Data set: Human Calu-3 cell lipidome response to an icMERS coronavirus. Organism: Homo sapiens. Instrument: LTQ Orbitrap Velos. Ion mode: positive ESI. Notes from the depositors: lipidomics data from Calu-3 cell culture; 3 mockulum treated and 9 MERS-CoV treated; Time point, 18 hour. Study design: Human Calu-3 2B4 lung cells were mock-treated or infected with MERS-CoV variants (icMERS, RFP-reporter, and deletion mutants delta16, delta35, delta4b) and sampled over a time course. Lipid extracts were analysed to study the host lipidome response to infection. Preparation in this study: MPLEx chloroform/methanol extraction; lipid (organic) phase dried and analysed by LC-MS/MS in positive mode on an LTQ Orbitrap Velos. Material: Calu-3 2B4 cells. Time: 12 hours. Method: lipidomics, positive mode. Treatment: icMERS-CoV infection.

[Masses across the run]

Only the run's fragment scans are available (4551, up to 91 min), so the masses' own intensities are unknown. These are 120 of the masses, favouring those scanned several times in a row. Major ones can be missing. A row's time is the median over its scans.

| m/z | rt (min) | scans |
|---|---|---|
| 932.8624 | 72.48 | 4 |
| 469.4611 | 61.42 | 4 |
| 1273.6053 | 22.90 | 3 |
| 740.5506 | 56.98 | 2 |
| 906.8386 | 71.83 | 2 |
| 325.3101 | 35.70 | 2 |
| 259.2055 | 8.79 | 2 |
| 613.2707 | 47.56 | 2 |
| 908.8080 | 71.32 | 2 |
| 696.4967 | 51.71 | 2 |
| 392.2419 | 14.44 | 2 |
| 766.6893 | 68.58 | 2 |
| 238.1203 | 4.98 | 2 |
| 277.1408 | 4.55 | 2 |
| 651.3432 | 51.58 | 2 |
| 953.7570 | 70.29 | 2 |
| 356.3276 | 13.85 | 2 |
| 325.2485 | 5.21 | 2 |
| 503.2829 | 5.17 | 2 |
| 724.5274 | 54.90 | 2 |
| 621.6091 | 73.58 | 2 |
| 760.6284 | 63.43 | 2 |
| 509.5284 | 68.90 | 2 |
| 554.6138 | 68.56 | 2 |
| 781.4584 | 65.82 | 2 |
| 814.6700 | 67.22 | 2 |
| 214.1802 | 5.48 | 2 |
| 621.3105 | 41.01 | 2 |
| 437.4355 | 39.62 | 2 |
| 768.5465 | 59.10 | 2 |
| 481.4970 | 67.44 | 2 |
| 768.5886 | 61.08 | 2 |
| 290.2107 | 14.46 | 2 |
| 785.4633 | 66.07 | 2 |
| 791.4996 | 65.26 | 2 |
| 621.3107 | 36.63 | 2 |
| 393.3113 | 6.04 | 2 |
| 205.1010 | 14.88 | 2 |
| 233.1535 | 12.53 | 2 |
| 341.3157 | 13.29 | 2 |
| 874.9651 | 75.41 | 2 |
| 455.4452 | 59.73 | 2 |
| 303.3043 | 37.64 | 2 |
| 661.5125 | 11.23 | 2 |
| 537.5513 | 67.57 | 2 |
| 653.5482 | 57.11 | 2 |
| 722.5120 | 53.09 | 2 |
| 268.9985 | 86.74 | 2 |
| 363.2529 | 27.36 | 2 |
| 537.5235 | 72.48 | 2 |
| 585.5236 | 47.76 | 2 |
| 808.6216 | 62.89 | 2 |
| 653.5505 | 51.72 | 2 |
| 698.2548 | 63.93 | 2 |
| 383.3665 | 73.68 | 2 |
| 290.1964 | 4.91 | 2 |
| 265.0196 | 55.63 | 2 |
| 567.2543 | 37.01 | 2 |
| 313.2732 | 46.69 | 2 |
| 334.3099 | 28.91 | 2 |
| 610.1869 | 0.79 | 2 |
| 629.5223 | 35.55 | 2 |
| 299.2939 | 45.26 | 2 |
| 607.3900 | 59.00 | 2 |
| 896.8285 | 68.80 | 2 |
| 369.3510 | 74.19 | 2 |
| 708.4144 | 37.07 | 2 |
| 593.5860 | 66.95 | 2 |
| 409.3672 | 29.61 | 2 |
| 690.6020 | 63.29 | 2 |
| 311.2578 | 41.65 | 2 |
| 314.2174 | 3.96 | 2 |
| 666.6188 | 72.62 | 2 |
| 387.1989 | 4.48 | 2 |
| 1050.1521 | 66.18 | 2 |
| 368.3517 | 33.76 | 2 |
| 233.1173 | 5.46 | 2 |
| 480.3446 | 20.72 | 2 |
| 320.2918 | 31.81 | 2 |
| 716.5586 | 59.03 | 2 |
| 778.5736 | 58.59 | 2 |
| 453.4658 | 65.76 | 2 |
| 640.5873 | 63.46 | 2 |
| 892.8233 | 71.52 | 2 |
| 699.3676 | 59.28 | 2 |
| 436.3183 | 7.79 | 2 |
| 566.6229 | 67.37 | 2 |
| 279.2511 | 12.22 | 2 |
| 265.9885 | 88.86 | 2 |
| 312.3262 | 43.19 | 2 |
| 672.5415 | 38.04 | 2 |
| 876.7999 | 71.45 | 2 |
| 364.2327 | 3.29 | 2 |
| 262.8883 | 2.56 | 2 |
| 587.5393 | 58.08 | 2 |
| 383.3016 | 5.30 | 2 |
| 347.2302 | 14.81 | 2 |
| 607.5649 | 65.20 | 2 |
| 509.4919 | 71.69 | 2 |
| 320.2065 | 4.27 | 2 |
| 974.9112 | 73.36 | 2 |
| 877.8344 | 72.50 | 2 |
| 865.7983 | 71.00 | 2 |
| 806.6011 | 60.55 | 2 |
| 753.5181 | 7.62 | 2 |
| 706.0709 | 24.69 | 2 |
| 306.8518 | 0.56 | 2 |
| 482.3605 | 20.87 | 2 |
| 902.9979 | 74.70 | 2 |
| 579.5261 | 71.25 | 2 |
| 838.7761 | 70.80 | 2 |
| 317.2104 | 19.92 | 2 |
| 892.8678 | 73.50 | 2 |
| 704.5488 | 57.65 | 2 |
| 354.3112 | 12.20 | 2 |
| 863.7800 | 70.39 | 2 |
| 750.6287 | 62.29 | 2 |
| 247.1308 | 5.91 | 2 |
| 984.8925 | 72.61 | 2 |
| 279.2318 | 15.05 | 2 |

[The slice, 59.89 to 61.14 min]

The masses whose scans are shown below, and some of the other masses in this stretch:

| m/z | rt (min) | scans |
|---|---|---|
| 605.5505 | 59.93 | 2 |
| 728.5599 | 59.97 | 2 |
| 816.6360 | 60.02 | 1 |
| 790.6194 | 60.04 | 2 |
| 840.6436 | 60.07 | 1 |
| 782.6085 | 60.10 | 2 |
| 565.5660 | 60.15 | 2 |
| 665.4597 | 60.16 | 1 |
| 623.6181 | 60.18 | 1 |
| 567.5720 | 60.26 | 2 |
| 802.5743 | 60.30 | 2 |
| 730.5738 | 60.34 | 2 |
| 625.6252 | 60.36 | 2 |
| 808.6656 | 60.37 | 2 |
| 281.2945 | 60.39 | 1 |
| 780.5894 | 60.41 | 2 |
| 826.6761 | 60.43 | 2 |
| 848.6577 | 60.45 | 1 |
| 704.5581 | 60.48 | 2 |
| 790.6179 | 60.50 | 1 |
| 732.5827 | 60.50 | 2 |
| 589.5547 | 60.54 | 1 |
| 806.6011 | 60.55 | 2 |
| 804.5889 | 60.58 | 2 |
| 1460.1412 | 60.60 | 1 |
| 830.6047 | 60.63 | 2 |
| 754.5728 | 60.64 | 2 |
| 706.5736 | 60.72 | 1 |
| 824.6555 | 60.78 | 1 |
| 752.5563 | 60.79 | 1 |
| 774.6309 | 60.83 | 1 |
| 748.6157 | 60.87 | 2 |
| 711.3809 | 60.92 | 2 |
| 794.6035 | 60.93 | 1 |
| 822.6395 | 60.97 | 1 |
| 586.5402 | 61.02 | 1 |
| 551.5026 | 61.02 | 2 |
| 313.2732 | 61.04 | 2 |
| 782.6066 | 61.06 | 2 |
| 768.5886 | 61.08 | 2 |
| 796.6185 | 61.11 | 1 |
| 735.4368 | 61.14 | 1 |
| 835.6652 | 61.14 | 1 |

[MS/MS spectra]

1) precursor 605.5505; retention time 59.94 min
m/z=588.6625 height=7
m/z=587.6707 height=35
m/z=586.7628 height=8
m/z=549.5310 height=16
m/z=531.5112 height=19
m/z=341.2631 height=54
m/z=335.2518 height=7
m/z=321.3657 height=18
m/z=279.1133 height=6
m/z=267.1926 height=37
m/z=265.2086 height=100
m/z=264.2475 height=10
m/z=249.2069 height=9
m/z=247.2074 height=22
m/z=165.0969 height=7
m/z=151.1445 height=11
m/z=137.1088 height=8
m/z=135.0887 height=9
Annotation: Best ion formula, uncertain: C39H73O4+.

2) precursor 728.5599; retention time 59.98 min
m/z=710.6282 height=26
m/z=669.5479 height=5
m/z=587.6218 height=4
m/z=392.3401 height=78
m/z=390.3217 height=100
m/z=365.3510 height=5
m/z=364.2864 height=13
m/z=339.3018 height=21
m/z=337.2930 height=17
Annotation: Composition C41H79NO7P+; not identified further. This scan alone may not settle the call.

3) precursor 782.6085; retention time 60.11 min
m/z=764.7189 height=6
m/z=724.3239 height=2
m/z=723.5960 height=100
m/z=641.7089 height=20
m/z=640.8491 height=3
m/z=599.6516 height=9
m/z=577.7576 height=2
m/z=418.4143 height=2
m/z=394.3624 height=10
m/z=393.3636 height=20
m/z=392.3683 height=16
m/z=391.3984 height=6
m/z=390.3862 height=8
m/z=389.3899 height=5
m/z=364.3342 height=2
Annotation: Best ion formula, uncertain: C45H85NO7P+. This scan alone may not settle the call.

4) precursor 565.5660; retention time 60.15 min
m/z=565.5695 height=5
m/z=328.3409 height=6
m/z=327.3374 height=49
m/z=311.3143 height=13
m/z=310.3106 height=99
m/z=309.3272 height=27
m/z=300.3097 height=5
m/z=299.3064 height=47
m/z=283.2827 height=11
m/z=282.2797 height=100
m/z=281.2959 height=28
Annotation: Likely N-[2-(hexadecanoylamino)ethyl]octadecanamide, CCCCCCCCCCCCCCCCCC(=O)NCCNC(=O)CCCCCCCCCCCCCCC or a close isomer (C36H72N2O2, [M+H]+). (p = 0.73). Class: Fatty Acyls.
Peak formulas, by exact mass: 565.5695: C36H73N2O2+ precursor; 327.3374: C20H43N2O+; 310.3106: C20H40NO+; 309.3272: C20H41N2+; 299.3064: C18H39N2O+; 282.2797: C18H36NO+; 281.2959: C18H37N2+

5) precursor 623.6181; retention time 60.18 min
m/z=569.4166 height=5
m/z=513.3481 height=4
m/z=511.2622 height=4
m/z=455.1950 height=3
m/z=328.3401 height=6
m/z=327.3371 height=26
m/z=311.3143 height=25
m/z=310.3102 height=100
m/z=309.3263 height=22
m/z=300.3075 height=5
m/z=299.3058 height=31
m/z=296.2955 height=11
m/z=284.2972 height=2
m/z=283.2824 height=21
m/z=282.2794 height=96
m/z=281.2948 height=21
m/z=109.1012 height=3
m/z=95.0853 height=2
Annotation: Best ion formula, uncertain: C38H79N4O2+. This scan alone may not settle the call. (p = 0.72).
Peak formulas, by exact mass: 327.3371: C20H43N2O+; 310.3102: C20H40NO+; 309.3263: C20H41N2+; 299.3058: C18H39N2O+; 296.2955: C19H38NO+; 282.2794: C18H36NO+; 281.2948: C18H37N2+
Possible structures for C38H78N4O2 [M+H]+ (probability): CCCCCCCCCCCCCCCC(=O)NCCNCCNCCNC(=O)CCCCCCCCCCCCCCC (27%); something else (73%)

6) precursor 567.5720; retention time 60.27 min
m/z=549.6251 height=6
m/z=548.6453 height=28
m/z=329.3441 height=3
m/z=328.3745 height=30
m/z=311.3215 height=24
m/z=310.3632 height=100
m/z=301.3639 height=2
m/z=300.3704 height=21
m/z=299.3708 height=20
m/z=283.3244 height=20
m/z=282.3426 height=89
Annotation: Best ion formula, uncertain: C36H73N2O2+. The selected precursor is its M+2 isotope peak.

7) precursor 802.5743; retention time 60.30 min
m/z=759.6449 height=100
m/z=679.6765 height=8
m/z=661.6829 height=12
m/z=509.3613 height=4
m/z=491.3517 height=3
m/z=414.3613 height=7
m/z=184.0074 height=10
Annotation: Best ion formula, uncertain: C45H82NNaO7P+. This scan alone may not settle the call. Much of the strong signal is not assigned to this ion.

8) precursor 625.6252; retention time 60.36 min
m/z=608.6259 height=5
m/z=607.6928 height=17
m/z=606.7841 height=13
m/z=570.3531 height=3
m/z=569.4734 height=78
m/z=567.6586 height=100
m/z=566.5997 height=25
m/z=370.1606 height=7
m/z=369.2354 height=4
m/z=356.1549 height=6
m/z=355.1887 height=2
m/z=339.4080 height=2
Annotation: Likely inorganic or metal-containing ion. This scan alone may not settle the call. (p = 0.78)

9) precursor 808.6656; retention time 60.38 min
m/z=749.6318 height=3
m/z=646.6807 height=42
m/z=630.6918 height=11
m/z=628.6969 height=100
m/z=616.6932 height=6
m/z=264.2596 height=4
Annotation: Composition C48H90NO8+; not identified further. This scan alone may not settle the call. Much of the strong signal is not assigned to this ion.

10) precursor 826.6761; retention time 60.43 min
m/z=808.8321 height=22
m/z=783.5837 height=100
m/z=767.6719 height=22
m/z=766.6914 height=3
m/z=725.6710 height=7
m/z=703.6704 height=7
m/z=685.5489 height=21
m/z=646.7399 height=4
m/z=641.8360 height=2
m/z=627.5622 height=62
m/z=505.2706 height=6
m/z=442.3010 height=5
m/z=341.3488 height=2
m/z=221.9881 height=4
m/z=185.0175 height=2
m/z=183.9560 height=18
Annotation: Best ion formula, uncertain: C48H92NO9+. This scan alone may not settle the call.

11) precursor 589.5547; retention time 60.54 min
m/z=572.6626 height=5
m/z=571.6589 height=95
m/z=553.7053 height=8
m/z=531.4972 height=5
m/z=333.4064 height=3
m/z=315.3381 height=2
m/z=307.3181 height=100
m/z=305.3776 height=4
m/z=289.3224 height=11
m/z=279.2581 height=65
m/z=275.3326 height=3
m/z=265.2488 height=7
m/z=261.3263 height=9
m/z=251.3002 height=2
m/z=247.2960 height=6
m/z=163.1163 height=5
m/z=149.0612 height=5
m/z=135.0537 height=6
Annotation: Composition C39H73O3+; not identified further. This scan alone may not settle the call.

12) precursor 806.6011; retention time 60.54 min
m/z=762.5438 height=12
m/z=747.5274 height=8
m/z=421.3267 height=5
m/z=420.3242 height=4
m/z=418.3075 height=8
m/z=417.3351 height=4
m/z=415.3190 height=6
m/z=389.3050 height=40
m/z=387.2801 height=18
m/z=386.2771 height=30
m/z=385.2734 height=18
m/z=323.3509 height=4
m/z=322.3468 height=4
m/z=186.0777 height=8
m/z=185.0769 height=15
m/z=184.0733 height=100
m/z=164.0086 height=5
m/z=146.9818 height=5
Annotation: Best ion formula, uncertain: C47H85NO7P+. This scan alone may not settle the call. (p = 0.71).
Peak formulas, by exact mass: 762.5438: C44H77NO7P+ loss of C3H8; 420.3242: C22H47NO4P+; 418.3075: C22H45NO4P+; 389.3050: C25H41O3+; 385.2734: C25H37O3+; 184.0733: C5H15NO4P+

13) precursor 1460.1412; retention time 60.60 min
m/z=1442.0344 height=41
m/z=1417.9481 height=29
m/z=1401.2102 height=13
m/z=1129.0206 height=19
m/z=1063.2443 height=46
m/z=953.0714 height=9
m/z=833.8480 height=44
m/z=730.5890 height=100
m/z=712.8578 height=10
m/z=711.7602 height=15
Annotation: Best ion formula, uncertain: C82H161N2O14P2+. Another ion of the same compound would help confirm this. Much of the strong signal is not assigned to this ion.

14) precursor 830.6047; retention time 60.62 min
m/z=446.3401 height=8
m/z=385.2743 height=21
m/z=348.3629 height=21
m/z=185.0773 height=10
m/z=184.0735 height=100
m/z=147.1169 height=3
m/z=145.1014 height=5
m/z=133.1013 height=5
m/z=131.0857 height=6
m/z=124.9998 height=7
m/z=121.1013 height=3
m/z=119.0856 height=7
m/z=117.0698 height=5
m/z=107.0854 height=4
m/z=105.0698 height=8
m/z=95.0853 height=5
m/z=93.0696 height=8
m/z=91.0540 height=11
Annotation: Composition C49H85NO7P+; not identified further. (p = 0.99). Class: Glycerophospholipids.
Peak formulas, by exact mass: 385.2743: C25H37O3+; 348.3629: C24H46N+; 184.0735: C5H15NO4P+; 145.1014: C11H13+; 133.1013: C10H13+; 131.0857: C10H11+; 124.9998: C2H6O4P+; 119.0856: C9H11+; 117.0698: C9H9+; 107.0854: C8H11+; 105.0698: C8H9+; 95.0853: C7H11+; 93.0696: C7H9+; 91.0540: C7H7+

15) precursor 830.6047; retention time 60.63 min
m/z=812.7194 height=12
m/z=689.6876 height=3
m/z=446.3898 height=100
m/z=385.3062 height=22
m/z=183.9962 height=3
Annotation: Composition C49H85NO7P+; not identified further. (p = 0.97) Class: Glycerophospholipids. This scan alone may not settle the call.

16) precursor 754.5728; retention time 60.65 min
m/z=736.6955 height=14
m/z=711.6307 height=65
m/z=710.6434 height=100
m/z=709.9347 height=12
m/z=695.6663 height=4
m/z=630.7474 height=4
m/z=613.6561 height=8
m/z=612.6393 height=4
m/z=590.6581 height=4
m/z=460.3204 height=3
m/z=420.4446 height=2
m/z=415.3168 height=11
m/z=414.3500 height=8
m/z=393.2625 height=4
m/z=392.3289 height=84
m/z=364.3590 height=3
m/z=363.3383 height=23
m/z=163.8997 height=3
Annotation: Best ion formula, uncertain: C43H81NO7P+. Much of the strong signal is not assigned to this ion.

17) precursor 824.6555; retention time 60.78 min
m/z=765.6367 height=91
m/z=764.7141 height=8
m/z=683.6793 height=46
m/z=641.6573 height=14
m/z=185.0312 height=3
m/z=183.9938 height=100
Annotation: Best ion formula, uncertain: C48H91NO7P+.
Peak formulas, by exact mass: 765.6367: C46H88NO5P+•; 641.6573: C45H85O+ loss of C3H6NO6P

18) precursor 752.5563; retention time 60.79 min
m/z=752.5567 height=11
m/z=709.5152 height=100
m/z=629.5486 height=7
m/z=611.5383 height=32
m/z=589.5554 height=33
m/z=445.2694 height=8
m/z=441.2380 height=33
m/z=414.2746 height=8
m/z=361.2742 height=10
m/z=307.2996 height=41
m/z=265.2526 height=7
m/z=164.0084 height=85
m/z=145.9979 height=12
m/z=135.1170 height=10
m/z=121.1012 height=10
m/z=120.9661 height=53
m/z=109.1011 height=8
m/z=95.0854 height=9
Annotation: Precursor loses C2H8NO4P to 611.5383. Small ions: 135.1170 C10H15+, 121.1012 C9H13+, 109.1011 C8H13+, 95.0854 C7H11+. No confident formula. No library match.

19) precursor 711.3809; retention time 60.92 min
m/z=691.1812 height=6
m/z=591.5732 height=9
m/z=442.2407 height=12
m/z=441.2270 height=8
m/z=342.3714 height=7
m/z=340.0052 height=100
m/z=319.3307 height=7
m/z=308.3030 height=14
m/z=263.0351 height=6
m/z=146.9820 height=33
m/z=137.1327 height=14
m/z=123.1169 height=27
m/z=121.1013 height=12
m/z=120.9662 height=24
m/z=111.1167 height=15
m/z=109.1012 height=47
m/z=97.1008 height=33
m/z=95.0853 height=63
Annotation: Small ions: 137.1327 C10H17+, 123.1169 C9H15+, 121.1013 C9H13+, 111.1167 C8H15+, 109.1012 C8H13+, 97.1008 C7H13+, 95.0853 C7H11+. No confident formula. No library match.

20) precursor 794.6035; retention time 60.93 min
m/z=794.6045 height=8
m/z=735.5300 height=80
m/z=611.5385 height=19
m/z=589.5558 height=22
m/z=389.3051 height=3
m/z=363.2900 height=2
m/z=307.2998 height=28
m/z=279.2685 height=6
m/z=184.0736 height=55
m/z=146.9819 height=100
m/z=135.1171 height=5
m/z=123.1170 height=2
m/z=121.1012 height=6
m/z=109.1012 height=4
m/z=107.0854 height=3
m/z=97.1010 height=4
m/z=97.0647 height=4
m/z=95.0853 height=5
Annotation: Tentatively the lipid PC O-36:2 (C44H86NO7P, [M+Na]+). (p = 0.66).
Peak formulas, by exact mass: 794.6045: C44H86NNaO7P+ precursor; 735.5300: C41H77NaO7P+ loss of C3H9N; 589.5558: C39H73O3+; 307.2998: C21H39O+; 279.2685: C19H35O+; 146.9819: C2H5NaO4P+; 135.1171: C10H15+; 121.1012: C9H13+; 109.1012: C8H13+; 95.0853: C7H11+

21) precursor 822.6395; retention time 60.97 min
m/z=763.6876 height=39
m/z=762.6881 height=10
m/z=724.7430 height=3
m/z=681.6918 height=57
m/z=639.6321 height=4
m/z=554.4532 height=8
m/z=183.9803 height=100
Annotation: Best ion formula, uncertain: C48H89NO7P+. This scan alone may not settle the call.

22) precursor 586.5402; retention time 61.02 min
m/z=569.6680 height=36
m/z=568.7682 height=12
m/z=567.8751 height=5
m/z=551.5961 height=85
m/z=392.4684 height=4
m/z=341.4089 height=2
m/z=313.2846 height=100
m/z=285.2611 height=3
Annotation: Composition C35H72NO5+; not identified further. This scan alone may not settle the call. Much of the strong signal is not assigned to this ion.

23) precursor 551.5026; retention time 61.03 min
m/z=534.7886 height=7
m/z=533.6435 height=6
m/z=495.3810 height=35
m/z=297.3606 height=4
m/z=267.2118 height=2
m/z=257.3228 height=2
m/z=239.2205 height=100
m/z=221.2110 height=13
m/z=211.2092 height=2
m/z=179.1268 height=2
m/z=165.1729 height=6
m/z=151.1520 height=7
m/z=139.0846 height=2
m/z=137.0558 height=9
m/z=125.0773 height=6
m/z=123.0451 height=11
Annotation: Best ion formula, uncertain: C35H67O4+. This scan alone may not settle the call.

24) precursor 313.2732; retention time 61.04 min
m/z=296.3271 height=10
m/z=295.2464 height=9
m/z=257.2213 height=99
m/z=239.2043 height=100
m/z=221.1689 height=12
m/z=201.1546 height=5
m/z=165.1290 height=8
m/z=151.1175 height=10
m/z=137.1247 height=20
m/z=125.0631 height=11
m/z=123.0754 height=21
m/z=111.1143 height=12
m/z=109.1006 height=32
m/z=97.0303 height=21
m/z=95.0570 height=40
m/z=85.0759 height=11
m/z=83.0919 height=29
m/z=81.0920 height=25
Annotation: Best ion formula, uncertain: C19H37O3+. This scan alone may not settle the call. Much of the strong signal is not assigned to this ion.

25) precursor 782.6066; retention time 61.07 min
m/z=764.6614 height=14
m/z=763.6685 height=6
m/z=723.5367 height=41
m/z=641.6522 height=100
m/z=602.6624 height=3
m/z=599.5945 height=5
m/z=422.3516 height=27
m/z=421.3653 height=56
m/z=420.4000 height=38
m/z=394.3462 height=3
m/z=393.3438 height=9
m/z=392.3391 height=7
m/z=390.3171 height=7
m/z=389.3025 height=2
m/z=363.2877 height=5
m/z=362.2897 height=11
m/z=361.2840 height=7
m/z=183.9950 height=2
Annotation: Best ion formula, uncertain: C45H85NO7P+. This scan alone may not settle the call.

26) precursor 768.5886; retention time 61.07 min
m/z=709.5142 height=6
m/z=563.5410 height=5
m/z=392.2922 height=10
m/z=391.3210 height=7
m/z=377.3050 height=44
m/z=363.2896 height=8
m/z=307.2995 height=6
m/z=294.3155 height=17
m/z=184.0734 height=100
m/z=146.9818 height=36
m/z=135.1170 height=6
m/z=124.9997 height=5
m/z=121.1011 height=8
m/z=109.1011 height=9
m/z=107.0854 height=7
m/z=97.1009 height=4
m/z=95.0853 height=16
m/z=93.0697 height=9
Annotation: Likely the lipid PC O-36:4 (C44H82NO7P, [M+H]+). (p = 0.74).
Peak formulas, by exact mass: 709.5142: C41H74O7P+ loss of C3H9N; 563.5410: C37H71O3+; 392.2922: C20H43NO4P+; 391.3210: C25H43O3+; 377.3050: C24H41O3+; 363.2896: C23H39O3+; 307.2995: C21H39O+; 294.3155: C20H40N+; 184.0734: C5H15NO4P+; 135.1170: C10H15+; 124.9997: C2H6O4P+; 121.1011: C9H13+; 109.1011: C8H13+; 107.0854: C8H11+; 97.1009: C7H13+; 95.0853: C7H11+; 93.0697: C7H9+

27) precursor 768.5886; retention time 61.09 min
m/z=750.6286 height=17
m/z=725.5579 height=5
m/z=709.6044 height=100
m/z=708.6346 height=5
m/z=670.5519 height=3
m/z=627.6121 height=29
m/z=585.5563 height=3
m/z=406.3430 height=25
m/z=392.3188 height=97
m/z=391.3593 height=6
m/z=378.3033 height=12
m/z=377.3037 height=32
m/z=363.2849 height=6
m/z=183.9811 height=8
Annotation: Best ion formula, uncertain: C44H83NO7P+. (p = 0.73). Class: Glycerophospholipids. This scan alone may not settle the call.
Peak formulas, by exact mass: 406.3430: C22H49NO3P+; 377.3037: C24H41O3+

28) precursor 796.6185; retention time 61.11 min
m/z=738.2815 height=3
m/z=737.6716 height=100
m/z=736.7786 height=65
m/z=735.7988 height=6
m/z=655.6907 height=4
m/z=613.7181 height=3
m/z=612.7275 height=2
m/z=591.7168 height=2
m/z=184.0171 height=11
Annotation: Best ion formula, uncertain: C44H88NNaO7P+. This scan alone may not settle the call. Much of the strong signal is not assigned to this ion.

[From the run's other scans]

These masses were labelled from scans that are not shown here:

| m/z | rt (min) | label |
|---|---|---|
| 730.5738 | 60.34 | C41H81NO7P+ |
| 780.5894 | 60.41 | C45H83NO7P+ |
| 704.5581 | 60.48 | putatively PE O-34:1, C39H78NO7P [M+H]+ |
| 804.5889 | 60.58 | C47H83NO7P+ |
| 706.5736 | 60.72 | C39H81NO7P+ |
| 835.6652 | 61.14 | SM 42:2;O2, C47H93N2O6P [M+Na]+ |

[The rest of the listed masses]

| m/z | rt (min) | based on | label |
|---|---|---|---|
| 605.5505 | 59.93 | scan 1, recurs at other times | tentatively C39H73O4+ (perhaps background, or a peak's tail) |
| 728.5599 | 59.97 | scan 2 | probably C41H79NO7P+ |
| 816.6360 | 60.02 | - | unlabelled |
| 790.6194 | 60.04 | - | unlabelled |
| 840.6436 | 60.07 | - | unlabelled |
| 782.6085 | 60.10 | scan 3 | tentatively C45H85NO7P+ |
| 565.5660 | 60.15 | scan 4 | likely N-[2-(hexadecanoylamino)ethyl]octadecanamide or an isomer, C36H72N2O2 [M+H]+, usually a lab contaminant |
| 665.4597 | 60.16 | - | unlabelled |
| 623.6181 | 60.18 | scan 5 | tentatively C38H79N4O2+ |
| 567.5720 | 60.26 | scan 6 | perhaps an isotope peak of C36H73N2O2+ |
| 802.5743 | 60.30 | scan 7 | tentatively C45H82NNaO7P+ (the spectrum may be mixed) |
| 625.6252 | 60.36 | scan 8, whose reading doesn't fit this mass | unlabelled |
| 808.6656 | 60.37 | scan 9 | probably C48H90NO8+ (the spectrum may be mixed) |
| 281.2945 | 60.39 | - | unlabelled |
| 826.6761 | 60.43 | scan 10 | tentatively C48H92NO9+ |
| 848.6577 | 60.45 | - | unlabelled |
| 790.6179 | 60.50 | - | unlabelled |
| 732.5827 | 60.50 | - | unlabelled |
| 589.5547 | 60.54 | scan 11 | probably C39H73O3+ |
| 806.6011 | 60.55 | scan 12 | tentatively C47H85NO7P+ |
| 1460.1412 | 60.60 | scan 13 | tentatively C82H161N2O14P2+ (the spectrum may be mixed) |
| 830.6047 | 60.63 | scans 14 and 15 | C49H85NO7P+ |
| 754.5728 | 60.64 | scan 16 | tentatively C43H81NO7P+ (the spectrum may be mixed) |
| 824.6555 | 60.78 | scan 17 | tentatively C48H91NO7P+ |
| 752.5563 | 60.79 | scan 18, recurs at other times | unlabelled (perhaps background, or a peak's tail) |
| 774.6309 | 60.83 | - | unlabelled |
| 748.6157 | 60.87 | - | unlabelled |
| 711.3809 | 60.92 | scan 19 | unlabelled |
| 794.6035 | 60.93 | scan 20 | tentatively PC O-36:2, C44H86NO7P [M+Na]+ |
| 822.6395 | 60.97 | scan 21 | tentatively C48H89NO7P+ |
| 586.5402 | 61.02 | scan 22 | probably C35H72NO5+ (the spectrum may be mixed) |
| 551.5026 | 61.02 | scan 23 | tentatively C35H67O4+ |
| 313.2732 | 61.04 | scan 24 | tentatively C19H37O3+ (the spectrum may be mixed) |
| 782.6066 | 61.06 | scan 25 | tentatively C45H85NO7P+ |
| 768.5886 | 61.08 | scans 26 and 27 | likely PC O-36:4, C44H82NO7P [M+H]+ |
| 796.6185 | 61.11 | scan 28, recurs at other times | tentatively C44H88NNaO7P+ (the spectrum may be mixed) (perhaps background, or a peak's tail) |
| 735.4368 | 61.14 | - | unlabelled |